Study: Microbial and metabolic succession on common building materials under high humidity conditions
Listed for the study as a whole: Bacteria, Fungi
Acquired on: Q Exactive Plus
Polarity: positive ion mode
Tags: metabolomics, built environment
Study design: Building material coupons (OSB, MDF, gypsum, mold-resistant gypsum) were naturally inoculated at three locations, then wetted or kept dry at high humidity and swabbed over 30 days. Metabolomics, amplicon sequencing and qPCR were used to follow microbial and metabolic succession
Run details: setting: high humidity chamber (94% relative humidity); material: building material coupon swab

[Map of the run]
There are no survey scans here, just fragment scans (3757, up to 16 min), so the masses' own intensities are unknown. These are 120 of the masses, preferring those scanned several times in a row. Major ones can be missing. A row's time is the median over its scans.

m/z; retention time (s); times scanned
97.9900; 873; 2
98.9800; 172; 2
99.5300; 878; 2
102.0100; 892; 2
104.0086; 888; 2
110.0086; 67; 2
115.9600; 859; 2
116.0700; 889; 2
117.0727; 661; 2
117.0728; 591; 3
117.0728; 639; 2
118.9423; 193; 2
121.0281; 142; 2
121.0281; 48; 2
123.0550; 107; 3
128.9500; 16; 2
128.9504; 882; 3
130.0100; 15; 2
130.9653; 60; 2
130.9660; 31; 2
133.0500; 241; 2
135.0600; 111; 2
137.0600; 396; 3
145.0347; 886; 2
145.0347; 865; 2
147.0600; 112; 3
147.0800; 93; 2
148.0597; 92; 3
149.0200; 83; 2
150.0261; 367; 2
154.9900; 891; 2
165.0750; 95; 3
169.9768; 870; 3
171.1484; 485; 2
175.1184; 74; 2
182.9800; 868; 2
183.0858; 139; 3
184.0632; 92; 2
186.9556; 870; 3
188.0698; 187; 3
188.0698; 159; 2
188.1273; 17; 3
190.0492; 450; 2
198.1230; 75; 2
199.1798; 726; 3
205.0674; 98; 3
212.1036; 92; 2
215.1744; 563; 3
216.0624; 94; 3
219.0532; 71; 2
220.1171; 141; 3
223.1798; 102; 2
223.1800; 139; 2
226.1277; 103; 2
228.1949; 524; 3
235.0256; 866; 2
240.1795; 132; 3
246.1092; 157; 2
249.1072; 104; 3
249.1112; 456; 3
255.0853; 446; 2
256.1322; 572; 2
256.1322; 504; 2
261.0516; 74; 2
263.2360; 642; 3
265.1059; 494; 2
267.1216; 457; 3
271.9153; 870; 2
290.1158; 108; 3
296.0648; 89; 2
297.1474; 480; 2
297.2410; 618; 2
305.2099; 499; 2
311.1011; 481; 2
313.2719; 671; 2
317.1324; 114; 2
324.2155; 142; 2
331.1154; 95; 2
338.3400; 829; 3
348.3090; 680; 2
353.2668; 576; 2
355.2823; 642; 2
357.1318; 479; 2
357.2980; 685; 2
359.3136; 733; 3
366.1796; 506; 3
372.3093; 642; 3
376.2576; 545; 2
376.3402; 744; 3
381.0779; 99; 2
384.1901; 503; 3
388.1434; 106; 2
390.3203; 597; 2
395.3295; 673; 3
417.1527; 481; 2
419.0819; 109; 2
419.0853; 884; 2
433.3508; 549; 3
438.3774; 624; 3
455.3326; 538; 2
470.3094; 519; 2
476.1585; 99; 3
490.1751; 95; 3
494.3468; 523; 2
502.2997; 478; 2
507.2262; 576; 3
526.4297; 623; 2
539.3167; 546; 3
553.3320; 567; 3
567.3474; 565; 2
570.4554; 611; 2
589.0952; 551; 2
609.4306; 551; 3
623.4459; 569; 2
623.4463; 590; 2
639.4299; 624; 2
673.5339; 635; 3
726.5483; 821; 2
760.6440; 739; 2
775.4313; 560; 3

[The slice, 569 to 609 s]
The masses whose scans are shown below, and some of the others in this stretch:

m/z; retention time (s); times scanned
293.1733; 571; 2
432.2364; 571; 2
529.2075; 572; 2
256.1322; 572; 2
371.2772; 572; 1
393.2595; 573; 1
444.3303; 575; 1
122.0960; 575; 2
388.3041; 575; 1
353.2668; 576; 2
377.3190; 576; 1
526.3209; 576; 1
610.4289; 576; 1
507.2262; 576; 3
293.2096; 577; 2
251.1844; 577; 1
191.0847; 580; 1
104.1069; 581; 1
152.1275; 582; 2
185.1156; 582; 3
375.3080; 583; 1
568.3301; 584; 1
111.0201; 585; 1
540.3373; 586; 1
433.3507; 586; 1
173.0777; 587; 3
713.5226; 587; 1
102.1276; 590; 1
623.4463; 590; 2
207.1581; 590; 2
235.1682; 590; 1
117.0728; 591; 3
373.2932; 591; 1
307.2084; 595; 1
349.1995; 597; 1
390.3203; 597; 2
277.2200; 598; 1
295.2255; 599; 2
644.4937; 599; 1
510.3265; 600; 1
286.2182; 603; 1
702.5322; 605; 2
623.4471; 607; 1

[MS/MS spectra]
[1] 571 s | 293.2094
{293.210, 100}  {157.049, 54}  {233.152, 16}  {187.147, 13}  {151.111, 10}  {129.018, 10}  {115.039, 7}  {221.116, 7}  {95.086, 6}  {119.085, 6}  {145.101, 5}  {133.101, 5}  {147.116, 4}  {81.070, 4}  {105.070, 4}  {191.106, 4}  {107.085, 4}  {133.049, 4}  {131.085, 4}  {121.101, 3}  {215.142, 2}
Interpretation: The ion is C18H29O3+. This scan alone may not settle the call.

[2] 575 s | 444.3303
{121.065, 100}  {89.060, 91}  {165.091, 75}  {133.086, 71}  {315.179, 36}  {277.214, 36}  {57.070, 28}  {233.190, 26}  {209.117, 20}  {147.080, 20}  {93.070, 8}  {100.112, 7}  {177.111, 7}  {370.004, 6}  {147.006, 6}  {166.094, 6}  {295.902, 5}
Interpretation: Fragments: 315.179 C16H27O6+, 165.091 C10H13O2+, 121.065 C8H9O+. [M+NH4]+ of C24H42O6, probably CC(C)(C)CC(C)(C)c1ccc(OCCOCCOCCOCCOCCO)cc1.
Possible structures for C24H42O6 [M+NH4]+ (probability):
CC(C)(C)CC(C)(C)c1ccc(OCCOCCOCCOCCOCCO)cc1, p=75%
something else, p=25%

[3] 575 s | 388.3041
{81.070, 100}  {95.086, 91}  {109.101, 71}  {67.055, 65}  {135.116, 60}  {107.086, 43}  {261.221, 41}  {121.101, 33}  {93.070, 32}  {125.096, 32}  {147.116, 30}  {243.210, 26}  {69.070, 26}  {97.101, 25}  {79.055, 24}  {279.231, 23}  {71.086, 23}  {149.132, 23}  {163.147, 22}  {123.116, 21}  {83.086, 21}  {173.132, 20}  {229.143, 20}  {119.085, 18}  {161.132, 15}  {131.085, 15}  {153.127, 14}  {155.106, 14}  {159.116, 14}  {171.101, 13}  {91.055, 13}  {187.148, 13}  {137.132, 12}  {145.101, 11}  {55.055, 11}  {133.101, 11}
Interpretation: Ion C21H42NO5+, likely [M+NH4]+ of C21H38O5; structure open.

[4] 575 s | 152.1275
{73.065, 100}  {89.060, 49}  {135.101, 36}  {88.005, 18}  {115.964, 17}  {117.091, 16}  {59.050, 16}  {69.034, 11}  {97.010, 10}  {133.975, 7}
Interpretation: Neutral losses: NH3 to 135.101, H2O + NH3 to 117.091. [M+NH4]+ of C6H14O3, probably 2-(2-Ethoxyethoxy)ethanol, CCOCCOCCO. Class: Organooxygen compounds.
Possible structures for C6H14O3 [M+NH4]+ (probability):
2-(2-Ethoxyethoxy)ethanol, CCOCCOCCO, p=77%
something else, p=23%

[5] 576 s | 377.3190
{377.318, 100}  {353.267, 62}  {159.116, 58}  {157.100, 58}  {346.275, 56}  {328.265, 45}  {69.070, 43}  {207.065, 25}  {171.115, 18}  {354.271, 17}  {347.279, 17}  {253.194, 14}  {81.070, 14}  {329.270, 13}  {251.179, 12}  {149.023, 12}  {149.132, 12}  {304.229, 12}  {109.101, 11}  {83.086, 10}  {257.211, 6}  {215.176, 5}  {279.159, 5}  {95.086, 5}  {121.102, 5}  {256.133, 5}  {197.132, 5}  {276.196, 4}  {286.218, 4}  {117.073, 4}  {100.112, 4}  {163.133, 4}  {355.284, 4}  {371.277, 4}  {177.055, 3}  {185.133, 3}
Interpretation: The ion is C28H41+. This scan alone may not settle the call.

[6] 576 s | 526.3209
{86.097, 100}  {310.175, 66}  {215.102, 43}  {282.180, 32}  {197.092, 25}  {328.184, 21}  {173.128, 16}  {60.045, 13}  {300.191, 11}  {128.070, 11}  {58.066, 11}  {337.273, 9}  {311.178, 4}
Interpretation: By mass alone: 86.097 C5H12N+, 60.045 C2H6NO+, 58.066 C3H8N+. Possible markers: 86.097 (leucine or isoleucine immonium).

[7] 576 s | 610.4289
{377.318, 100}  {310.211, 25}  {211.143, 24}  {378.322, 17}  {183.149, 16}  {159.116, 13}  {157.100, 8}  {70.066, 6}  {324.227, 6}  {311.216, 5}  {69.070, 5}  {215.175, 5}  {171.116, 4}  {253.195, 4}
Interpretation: The ion is C34H60NO8+. This scan alone may not settle the call. Some main peaks are unassigned, so the spectrum may be mixed.

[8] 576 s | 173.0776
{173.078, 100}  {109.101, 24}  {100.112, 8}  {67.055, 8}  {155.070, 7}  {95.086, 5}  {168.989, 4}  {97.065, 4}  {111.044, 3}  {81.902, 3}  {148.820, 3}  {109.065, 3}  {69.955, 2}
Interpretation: Best ion formula, uncertain: C6H14NaO4+. This scan alone may not settle the call.

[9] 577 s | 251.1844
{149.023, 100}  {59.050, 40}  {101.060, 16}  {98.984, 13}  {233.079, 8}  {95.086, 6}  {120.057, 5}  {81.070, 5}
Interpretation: Best ion formula, uncertain: C12H27O5+. This spectrum alone may not be enough to confirm it. Some main peaks are unassigned, so the spectrum may be mixed.

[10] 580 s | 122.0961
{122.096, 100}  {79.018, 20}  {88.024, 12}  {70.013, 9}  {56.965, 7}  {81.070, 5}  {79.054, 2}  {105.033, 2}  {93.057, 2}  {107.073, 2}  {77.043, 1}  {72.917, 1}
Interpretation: The ion is C8H12N+. This scan alone may not settle the call.

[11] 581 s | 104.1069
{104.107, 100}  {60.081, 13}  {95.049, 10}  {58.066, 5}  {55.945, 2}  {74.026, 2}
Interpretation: Neutral losses: C2H6O to 58.066. The ion is C5H14NO+. This scan alone may not settle the call.

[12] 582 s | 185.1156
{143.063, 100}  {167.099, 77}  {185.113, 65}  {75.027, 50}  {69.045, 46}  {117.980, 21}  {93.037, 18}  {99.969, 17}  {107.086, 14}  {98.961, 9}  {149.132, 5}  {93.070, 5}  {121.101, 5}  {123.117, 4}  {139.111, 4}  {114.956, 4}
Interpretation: By mass alone: 107.086 C8H11+, 93.070 C7H9+.

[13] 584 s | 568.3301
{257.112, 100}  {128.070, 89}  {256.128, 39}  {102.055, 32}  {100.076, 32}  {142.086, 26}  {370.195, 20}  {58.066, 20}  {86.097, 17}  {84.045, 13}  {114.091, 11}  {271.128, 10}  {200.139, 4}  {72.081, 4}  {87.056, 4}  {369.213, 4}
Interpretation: By mass alone: 102.055 C4H8NO2+, 100.076 C5H10NO+, 86.097 C5H12N+, 84.045 C4H6NO+, 58.066 C3H8N+. Possible markers: 86.097 (leucine or isoleucine immonium).

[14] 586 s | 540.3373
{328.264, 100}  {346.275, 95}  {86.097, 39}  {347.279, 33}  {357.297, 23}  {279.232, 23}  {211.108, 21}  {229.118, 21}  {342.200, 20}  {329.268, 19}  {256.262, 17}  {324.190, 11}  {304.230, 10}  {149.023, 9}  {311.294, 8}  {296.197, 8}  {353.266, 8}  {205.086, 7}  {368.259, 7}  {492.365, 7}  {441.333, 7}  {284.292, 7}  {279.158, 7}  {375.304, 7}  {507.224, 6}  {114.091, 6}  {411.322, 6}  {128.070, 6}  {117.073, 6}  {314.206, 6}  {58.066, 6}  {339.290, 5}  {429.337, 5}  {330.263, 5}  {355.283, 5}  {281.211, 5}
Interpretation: By mass alone: 86.097 C5H12N+, 58.066 C3H8N+. Possible markers: 86.097 (leucine or isoleucine immonium).

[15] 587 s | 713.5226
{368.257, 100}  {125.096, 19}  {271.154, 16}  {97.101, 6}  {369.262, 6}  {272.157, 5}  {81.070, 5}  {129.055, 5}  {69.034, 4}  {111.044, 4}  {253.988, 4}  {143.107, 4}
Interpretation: By mass alone: 129.055 C6H9O3+, 125.096 C8H13O+, 97.101 C7H13+, 81.070 C6H9+.

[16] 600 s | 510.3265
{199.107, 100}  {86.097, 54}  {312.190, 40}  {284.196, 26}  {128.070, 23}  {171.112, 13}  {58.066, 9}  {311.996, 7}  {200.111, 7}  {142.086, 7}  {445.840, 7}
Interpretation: Assigned product ions: 199.107 C9H15N2O3+, 86.097 C5H12N+. Ion C25H44N5O6+, likely [M+H]+ of C25H43N5O6; structure open.

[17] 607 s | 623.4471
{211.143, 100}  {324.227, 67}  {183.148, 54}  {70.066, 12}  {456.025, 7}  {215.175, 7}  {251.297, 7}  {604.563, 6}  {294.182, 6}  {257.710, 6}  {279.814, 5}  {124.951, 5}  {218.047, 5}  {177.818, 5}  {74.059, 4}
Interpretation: Tentatively CCC(C)C(NC(=O)C1CCCN1)C(=O)NC(CC(C)C)C(=O)NC(C)(C)C(=O)N1CCCC1C(=O)NC(CO)CC(C)C or a related isomer (C32H58N6O6, [M+H]+).
Possible structures for C32H58N6O6 [M+H]+ (probability):
CCC(C)C(NC(=O)C1CCCN1)C(=O)NC(CC(C)C)C(=O)NC(C)(C)C(=O)N1CCCC1C(=O)NC(CO)CC(C)C, p=16%
CC(C)CC(CO)NC(=O)C1CCCN1C(=O)C(C)(C)NC(=O)C(CC(C)C)NC(=O)C1CCCN1C(=O)C(N)CC(C)C (in silico), p=3%
something else, p=81%

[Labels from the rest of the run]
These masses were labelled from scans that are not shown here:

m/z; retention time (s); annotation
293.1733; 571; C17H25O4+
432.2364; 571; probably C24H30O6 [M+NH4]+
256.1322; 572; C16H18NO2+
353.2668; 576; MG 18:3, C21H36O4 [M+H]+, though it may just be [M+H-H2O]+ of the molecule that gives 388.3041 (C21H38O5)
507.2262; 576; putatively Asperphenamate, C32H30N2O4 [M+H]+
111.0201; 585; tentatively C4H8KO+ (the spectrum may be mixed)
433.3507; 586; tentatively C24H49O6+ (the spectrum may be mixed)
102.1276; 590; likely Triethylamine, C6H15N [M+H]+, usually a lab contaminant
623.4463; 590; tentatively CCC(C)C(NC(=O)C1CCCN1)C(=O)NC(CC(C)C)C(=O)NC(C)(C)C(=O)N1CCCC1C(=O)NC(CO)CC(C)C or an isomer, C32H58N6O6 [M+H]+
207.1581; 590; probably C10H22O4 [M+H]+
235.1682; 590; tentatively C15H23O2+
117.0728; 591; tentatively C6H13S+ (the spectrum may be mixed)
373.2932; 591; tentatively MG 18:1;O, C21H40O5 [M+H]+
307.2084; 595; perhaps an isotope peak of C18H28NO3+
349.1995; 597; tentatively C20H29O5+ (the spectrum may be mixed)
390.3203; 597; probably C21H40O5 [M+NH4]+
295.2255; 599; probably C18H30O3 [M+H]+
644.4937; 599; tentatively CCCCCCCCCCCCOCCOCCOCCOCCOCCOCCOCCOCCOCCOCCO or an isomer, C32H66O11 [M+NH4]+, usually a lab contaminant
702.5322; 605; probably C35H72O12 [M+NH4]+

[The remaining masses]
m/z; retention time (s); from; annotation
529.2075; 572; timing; probably [M+Na]+ of the molecule that gives 507.2262 (putatively Asperphenamate)
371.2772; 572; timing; probably [M+H]+ of the molecule that gives 388.3041 (C21H38O5)
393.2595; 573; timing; probably [M+Na]+ of the molecule that gives 388.3041 (C21H38O5)
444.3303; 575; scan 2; likely CC(C)(C)CC(C)(C)c1ccc(OCCOCCOCCOCCOCCO)cc1, C24H42O6 [M+NH4]+, usually a lab contaminant
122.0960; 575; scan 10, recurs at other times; probably C8H12N+ (perhaps background, or a peak's tail)
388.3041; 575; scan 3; probably C21H38O5 [M+NH4]+
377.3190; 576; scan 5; probably C28H41+
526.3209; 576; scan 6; no label
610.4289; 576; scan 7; probably C34H60NO8+ (the spectrum may be mixed)
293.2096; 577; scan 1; probably C18H29O3+
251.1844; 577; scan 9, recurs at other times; tentatively C12H27O5+ (the spectrum may be mixed) (perhaps background, or a peak's tail)
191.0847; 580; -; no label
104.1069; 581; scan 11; probably C5H14NO+
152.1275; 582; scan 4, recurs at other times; likely 2-(2-Ethoxyethoxy)ethanol, C6H14O3 [M+NH4]+, usually a lab contaminant (perhaps background, or a peak's tail)
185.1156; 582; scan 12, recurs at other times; no label (perhaps background, or a peak's tail)
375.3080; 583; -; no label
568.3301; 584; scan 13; no label
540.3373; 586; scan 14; no label
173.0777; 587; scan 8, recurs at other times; tentatively C6H14NaO4+ (perhaps background, or a peak's tail)
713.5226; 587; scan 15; no label
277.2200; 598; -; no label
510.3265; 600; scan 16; probably C25H43N5O6 [M+H]+
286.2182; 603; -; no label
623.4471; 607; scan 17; tentatively CCC(C)C(NC(=O)C1CCCN1)C(=O)NC(CC(C)C)C(=O)NC(C)(C)C(=O)N1CCCC1C(=O)NC(CO)CC(C)C or an isomer, C32H58N6O6 [M+H]+

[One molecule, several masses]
- At 575 s, 3 masses probably come from one molecule, C21H38O5: 388.3041 [M+NH4]+, 371.2772 [M+H]+ and 393.2595 [M+Na]+.
- At 576 s, 2 masses probably come from one molecule, putatively Asperphenamate (C32H30N2O4): 507.2262 [M+H]+ and 529.2075 [M+Na]+.